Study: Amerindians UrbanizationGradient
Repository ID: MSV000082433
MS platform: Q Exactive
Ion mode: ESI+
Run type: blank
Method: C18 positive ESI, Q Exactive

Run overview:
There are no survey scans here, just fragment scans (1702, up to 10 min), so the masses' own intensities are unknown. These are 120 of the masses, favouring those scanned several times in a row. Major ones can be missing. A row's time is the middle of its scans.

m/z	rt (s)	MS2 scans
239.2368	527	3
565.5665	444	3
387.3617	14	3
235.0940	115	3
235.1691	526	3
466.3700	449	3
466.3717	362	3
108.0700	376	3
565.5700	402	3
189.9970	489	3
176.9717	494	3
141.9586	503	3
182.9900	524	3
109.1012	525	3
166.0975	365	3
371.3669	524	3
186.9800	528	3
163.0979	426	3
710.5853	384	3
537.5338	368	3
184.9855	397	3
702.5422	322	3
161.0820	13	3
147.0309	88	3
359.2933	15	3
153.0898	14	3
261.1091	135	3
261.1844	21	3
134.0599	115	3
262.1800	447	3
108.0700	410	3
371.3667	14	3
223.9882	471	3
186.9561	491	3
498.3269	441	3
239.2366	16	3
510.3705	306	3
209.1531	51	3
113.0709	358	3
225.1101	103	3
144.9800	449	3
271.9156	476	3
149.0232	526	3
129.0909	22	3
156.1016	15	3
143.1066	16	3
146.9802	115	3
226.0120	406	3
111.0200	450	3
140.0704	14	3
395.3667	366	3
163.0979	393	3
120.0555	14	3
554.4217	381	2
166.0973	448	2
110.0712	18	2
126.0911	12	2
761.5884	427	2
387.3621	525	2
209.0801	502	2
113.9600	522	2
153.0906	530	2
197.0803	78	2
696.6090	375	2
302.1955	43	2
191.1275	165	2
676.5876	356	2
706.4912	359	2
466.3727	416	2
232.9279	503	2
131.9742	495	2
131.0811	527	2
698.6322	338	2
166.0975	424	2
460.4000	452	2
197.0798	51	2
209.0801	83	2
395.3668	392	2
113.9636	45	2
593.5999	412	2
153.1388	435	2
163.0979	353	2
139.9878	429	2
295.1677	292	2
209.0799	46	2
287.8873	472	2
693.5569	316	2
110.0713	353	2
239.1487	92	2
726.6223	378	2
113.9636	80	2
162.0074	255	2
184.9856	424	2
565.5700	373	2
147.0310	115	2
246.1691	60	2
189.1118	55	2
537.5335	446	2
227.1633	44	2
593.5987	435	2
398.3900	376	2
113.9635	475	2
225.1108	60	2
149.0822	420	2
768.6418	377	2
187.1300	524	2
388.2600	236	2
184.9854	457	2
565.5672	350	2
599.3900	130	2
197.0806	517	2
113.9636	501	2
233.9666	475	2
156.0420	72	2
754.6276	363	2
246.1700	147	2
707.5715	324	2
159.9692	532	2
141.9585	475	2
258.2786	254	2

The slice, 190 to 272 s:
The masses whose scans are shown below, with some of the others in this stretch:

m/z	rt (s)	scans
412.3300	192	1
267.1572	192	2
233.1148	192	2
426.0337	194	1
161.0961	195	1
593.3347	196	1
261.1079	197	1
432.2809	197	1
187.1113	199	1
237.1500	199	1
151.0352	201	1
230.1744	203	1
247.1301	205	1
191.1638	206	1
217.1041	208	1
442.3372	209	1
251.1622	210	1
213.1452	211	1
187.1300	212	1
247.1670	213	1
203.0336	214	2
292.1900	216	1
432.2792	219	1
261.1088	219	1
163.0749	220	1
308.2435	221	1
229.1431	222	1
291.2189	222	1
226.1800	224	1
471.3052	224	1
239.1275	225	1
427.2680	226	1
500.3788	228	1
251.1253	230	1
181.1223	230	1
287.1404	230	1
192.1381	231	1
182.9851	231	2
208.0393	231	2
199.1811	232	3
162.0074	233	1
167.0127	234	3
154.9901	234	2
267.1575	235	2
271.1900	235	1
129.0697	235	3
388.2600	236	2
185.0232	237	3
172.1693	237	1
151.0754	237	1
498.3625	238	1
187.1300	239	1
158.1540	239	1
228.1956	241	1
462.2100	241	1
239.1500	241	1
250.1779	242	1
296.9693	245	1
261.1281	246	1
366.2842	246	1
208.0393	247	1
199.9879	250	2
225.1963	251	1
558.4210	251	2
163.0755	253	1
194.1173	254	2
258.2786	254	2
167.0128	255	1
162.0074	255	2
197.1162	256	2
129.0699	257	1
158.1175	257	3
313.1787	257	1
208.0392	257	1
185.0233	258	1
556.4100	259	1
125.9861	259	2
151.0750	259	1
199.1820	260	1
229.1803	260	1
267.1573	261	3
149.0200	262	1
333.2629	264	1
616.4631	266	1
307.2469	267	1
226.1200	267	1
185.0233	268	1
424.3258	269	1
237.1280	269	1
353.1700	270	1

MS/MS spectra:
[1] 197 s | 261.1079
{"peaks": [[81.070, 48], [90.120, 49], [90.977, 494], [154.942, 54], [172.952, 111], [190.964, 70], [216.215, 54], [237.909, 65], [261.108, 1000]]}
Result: Likely inorganic or metal-containing ion. (p = 0.80)

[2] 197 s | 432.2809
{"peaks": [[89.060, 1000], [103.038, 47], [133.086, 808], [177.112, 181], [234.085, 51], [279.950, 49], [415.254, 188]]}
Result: [M+NH4]+ of C18H38O10, probably Nonaethylene glycol, OCCOCCOCCOCCOCCOCCOCCOCCOCCO. (p = 0.87). Class: Organooxygen compounds.
Peak formulas, by exact mass:
- 89.060: C4H9O2+ (piece *CCOCCO)
- 103.038: C4H7O3+
- 133.086: C6H13O3+ (piece *CCOCCOCCO)
- 177.112: C8H17O4+ (piece *CCOCCOCCOCCO)
- 415.254: C18H39O10+ loss of NH3
Structure candidates for C18H38O10 [M+NH4]+, most likely first:
- Nonaethylene glycol, OCCOCCOCCOCCOCCOCCOCCOCCOCCO, p=0.87
- something else, p=0.13

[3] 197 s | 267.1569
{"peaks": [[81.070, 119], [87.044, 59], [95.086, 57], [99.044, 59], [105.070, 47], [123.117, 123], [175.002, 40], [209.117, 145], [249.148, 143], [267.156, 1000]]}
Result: Best ion formula, uncertain: C13H24NaO4+. This spectrum alone may not be enough to confirm it. (p = 0.67).
Peak formulas, by exact mass:
- 81.070: C6H9+ loss of C7H15NaO4
- 87.044: C4H7O2+ loss of C9H17NaO2
- 95.086: C7H11+ loss of C6H13NaO4
- 99.044: C5H7O2+ loss of C8H17NaO2
- 105.070: C8H9+
- 123.117: C9H15+ loss of C4H9NaO4
- 267.156: C13H24NaO4+ (precursor)
Structure candidates for C13H24O4 [M+Na]+, most likely first:
- Brassylic acid, O=C(O)CCCCCCCCCCCC(=O)O, p=0.14
- 12-methoxy-12-oxododecanoic acid, COC(=O)CCCCCCCCCCC(=O)O, p=0.03
- something else, p=0.83

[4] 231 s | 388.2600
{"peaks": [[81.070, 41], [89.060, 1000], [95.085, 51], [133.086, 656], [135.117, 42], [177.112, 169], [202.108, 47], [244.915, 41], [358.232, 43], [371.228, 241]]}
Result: Ranked ion formulas (unconfirmed): C20H39NO4P+ 0.15. Low-mass fragments fit 95.085 C7H11+, 89.060 C4H9O2+.

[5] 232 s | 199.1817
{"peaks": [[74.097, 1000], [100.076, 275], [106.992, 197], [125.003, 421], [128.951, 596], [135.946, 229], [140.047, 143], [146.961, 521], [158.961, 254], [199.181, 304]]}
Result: Best ion formula, uncertain: C11H23N2O+. A better scan would help confirm this. Much of the strong signal is not assigned to this ion.

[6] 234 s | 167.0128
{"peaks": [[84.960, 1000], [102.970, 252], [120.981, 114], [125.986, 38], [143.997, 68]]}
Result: Reads as calcium adduct ion (CaC5H7N2O2+). (p = 0.89)

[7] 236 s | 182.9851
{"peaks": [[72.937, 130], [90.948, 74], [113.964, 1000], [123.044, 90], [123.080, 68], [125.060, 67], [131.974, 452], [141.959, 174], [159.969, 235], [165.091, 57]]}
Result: Reads as iron adduct ion (FeC5H7N2O2+). A better scan would help confirm this. (p = 0.92)

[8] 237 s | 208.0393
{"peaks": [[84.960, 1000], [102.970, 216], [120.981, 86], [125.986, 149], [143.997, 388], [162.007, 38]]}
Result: Reads as calcium adduct ion (CaC7H10N3O2+). (p = 0.80)

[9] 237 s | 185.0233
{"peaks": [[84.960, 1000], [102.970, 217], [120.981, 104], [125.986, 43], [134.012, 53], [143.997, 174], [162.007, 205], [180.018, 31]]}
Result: Reads as calcium adduct ion (CaC5H9N2O3+). (p = 0.93)

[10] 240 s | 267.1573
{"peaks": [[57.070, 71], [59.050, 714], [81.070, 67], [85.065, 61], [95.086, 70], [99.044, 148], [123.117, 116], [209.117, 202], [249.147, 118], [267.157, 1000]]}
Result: Ranked ion formulas (unconfirmed): C13H24NaO4+ 0.11. Neutral losses: H2O to 249.147. Low-mass fragments fit 123.117 C9H15+, 95.086 C7H11+, 85.065 C5H9O+, 81.070 C6H9+, 59.050 C3H7O+, 57.070 C4H9+.

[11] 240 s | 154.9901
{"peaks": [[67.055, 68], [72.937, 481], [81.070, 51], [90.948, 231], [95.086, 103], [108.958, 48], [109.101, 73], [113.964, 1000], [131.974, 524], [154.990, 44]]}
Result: Likely inorganic or metal-containing ion. (p = 0.80)

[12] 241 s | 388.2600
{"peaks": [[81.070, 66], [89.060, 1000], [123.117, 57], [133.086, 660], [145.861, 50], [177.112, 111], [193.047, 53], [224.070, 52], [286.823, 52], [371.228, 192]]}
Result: Ranked ion formulas (unconfirmed): C20H39NO4P+ 0.17. Low-mass fragments fit 123.117 C9H15+, 89.060 C4H9O2+, 81.070 C6H9+.

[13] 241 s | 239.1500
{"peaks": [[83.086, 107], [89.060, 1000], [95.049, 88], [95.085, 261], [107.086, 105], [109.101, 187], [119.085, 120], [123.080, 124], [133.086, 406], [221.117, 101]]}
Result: [M+H]+ of C10H22O6; best candidate, uncertain: pentaethylene glycol, OCCOCCOCCOCCOCCO. (p = 0.69). Class: Organooxygen compounds. A better scan would help confirm this.
Peak formulas, by exact mass:
- 83.086: C6H11+
- 89.060: C4H9O2+ loss of C6H14O4
- 95.049: C6H7O+
- 95.085: C7H11+
- 107.086: C8H11+
- 109.101: C8H13+
- 119.085: C9H11+
- 123.080: C8H11O+
- 133.086: C6H13O3+ loss of C4H10O3
Structure candidates for C10H22O6 [M+H]+, most likely first:
- pentaethylene glycol, OCCOCCOCCOCCOCCO, p=0.69
- something else, p=0.31

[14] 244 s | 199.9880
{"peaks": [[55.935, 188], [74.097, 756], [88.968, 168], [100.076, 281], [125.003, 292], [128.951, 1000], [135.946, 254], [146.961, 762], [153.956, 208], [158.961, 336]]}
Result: Likely inorganic or metal-containing ion. (p = 0.80)

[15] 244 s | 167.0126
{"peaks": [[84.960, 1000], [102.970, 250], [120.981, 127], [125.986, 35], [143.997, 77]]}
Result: Likely inorganic or metal-containing ion. (p = 0.80)

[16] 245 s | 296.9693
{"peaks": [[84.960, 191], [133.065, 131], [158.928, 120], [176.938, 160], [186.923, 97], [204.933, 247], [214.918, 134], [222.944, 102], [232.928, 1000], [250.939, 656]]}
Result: Likely inorganic or metal-containing ion. (p = 0.80)

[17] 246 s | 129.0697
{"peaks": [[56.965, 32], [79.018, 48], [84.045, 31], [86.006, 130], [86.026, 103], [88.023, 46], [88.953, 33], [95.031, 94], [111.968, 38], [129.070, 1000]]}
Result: Best ion formula, uncertain: C10H9+.

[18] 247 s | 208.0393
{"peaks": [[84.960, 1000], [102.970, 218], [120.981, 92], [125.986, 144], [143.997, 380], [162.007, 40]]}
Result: Reads as calcium adduct ion (CaC7H10N3O2+). (p = 0.80)

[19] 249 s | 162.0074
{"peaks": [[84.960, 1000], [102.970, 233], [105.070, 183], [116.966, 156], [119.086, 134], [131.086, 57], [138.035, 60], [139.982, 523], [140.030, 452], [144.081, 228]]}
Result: Likely inorganic or metal-containing ion. (p = 0.80)

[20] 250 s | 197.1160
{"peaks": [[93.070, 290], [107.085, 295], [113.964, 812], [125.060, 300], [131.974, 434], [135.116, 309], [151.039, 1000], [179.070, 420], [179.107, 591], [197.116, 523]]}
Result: Best ion formula, uncertain: C11H17O3+.

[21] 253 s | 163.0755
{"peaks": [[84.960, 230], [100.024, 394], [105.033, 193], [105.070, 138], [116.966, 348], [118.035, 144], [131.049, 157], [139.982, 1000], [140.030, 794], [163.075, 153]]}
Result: Best ion formula, uncertain: C10H11O2+. Much of the strong signal is not assigned to this ion.

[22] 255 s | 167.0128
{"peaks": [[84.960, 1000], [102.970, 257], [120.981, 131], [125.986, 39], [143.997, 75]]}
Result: Likely inorganic or metal-containing ion. (p = 0.80)

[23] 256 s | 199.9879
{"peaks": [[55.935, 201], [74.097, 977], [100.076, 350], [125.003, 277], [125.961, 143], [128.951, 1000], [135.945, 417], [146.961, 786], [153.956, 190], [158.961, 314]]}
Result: Likely inorganic or metal-containing ion. (p = 0.80)

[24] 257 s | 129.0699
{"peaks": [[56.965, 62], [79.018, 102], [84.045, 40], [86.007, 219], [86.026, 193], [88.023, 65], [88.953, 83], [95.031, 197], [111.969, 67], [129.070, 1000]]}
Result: Best ion formula, uncertain: C10H9+.

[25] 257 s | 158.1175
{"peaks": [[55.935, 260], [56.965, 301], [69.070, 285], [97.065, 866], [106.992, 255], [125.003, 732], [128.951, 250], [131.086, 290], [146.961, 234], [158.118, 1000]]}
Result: The ion is C8H16NO2+. A better scan would help confirm this.

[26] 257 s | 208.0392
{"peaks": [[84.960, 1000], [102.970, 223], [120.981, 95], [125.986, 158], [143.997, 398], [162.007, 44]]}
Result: Reads as calcium adduct ion (CaC7H10N3O2+). (p = 0.80)

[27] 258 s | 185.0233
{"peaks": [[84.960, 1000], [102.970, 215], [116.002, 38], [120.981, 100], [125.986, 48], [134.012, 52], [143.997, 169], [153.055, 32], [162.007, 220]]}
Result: Reads as calcium adduct ion (CaC5H9N2O3+). (p = 0.93)

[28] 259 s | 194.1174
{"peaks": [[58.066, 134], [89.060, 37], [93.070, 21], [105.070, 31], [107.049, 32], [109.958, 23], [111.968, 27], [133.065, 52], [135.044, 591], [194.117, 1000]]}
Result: [M]+ of C11H16NO2; best candidate, uncertain: (4-carboxyphenyl)methyl-trimethylazanium, C[N+](C)(C)Cc1ccc(C(=O)O)cc1. (p = 0.55).
Peak formulas, by exact mass:
- 58.066: C3H8N+ loss of C8H8O2
- 105.070: C8H9+ loss of C3H7NO2
- 107.049: C7H7O+ loss of C4H9NO
- 133.065: C9H9O+ loss of C2H7NO
- 135.044: C8H7O2+ loss of C3H9N
- 194.117: C11H16NO2+ (precursor)
Structure candidates for C11H16NO2 [M]+, most likely first:
- (4-carboxyphenyl)methyl-trimethylazanium, C[N+](C)(C)Cc1ccc(C(=O)O)cc1, p=0.55
- (3-carboxyphenyl)methyl-trimethylazanium, C[N+](C)(C)Cc1cccc(C(=O)O)c1, p=0.06
- something else, p=0.39

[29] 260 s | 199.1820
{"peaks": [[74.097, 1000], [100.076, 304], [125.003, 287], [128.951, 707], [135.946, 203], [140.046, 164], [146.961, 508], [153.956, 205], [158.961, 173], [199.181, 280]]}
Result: Low-mass fragments fit 74.097 C4H12N+.

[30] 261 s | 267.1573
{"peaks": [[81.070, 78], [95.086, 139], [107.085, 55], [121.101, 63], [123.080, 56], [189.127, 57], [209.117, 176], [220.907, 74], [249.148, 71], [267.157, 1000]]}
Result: Ranked ion formulas (unconfirmed): C15H23O4+ 0.71. If C15H23O4+: assigned ions: 249.148 C15H21O3+, 209.117 C12H17O3+, 189.127 C13H17O+, 123.080 C8H11O+, 121.101 C9H13+, 107.085 C8H11+, 95.086 C7H11+, 81.070 C6H9+. Neutral losses: H2O to 249.148.

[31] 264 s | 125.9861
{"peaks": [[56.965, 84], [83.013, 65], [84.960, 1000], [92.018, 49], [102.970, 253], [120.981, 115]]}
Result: Reads as calcium adduct ion (CaC3H4NO2+). (p = 0.65)

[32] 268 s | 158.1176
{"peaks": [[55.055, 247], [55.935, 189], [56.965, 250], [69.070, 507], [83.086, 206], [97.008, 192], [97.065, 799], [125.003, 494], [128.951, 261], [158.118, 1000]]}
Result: The ion is C8H16NO2+. A better scan would help confirm this.

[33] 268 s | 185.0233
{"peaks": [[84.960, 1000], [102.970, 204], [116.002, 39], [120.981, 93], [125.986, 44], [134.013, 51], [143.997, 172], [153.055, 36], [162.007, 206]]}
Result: Reads as calcium adduct ion (CaC5H9N2O3+). (p = 0.93)

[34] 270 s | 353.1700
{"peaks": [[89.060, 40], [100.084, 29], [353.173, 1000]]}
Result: Best ion formula, uncertain: C20H26NaO4+. A better scan would help confirm this. (p = 0.60)

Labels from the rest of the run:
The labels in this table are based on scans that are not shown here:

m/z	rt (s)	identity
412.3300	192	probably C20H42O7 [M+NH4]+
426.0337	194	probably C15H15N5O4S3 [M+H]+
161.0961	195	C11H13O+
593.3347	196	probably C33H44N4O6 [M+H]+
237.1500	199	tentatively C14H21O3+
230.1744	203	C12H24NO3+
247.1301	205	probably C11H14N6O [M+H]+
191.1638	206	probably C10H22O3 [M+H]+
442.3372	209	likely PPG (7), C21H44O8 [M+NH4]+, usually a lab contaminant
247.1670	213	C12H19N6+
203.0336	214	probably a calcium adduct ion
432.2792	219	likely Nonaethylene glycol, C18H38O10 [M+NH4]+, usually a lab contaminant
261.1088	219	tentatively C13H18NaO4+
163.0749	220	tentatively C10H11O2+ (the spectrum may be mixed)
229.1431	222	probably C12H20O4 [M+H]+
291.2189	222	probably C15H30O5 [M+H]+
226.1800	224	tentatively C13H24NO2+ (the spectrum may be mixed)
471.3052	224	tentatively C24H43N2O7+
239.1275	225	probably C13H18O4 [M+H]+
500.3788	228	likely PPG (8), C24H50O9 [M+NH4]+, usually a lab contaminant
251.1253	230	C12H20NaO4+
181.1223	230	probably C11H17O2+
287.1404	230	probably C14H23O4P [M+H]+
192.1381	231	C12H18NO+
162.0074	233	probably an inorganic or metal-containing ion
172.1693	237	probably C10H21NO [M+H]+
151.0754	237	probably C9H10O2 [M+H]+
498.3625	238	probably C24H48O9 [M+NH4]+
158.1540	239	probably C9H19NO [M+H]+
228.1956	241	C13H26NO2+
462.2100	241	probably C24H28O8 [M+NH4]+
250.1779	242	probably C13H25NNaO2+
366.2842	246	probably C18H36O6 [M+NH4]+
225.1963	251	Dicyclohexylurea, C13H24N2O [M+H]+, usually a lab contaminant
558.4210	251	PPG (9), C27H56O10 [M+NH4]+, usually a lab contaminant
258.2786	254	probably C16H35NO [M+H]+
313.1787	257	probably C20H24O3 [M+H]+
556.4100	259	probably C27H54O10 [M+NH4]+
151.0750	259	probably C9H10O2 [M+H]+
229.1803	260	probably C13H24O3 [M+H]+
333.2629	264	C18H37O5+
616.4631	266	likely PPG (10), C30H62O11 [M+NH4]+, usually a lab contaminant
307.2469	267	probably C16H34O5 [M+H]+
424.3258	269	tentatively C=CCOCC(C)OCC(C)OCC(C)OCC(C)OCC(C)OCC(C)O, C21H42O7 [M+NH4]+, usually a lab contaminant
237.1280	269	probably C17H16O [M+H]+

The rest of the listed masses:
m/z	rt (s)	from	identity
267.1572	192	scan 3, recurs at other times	tentatively C13H24NaO4+ (perhaps background, or a peak's tail)
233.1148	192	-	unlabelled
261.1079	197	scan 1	probably an inorganic or metal-containing ion
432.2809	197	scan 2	likely Nonaethylene glycol, C18H38O10 [M+NH4]+, usually a lab contaminant
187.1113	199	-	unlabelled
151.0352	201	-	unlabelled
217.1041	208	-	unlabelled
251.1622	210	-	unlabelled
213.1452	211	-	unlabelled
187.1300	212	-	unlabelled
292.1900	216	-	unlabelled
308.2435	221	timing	probably [M+NH4]+ of the molecule that gives 291.2189 (C15H30O5)
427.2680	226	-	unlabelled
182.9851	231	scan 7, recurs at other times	probably an iron adduct ion (perhaps background, or a peak's tail)
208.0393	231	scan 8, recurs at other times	probably a calcium adduct ion (perhaps background, or a peak's tail)
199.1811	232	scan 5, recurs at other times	tentatively C11H23N2O+ (the spectrum may be mixed) (perhaps background, or a peak's tail)
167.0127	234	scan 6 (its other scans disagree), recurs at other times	probably a calcium adduct ion (perhaps background, or a peak's tail)
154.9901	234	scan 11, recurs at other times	probably an inorganic or metal-containing ion (perhaps background, or a peak's tail)
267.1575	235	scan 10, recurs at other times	unlabelled (perhaps background, or a peak's tail)
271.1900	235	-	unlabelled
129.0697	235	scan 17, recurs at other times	tentatively C10H9+ (perhaps background, or a peak's tail)
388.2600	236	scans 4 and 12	unlabelled
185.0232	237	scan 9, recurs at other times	probably a calcium adduct ion (perhaps background, or a peak's tail)
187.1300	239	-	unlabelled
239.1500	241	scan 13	tentatively pentaethylene glycol, C10H22O6 [M+H]+, usually a lab contaminant
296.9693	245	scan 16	probably an inorganic or metal-containing ion
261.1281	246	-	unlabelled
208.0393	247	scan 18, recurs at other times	probably a calcium adduct ion (perhaps background, or a peak's tail)
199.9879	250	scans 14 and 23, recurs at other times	probably an inorganic or metal-containing ion (perhaps background, or a peak's tail)
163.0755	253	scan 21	tentatively C10H11O2+ (the spectrum may be mixed)
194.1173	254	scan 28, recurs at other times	tentatively (4-carboxyphenyl)methyl-trimethylazanium, C11H16NO2 [M]+, usually a lab contaminant (perhaps background, or a peak's tail)
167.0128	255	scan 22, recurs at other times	probably an inorganic or metal-containing ion (perhaps background, or a peak's tail)
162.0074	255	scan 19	probably an inorganic or metal-containing ion
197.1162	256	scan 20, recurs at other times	tentatively C11H17O3+ (perhaps background, or a peak's tail)
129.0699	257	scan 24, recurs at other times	tentatively C10H9+ (perhaps background, or a peak's tail)
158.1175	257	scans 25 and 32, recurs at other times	probably C8H16NO2+ (perhaps background, or a peak's tail)
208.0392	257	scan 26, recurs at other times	probably a calcium adduct ion (perhaps background, or a peak's tail)
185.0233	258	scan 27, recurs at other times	probably a calcium adduct ion (perhaps background, or a peak's tail)
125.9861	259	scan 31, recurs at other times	probably a calcium adduct ion (perhaps background, or a peak's tail)
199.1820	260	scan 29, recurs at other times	unlabelled (perhaps background, or a peak's tail)
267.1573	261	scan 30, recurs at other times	unlabelled (perhaps background, or a peak's tail)
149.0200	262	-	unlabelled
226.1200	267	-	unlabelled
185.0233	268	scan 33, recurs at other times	probably a calcium adduct ion (perhaps background, or a peak's tail)
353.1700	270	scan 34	tentatively C20H26NaO4+

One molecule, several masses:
- At 222 s, 2 masses probably come from one molecule, C15H30O5: 291.2189 [M+H]+ and 308.2435 [M+NH4]+.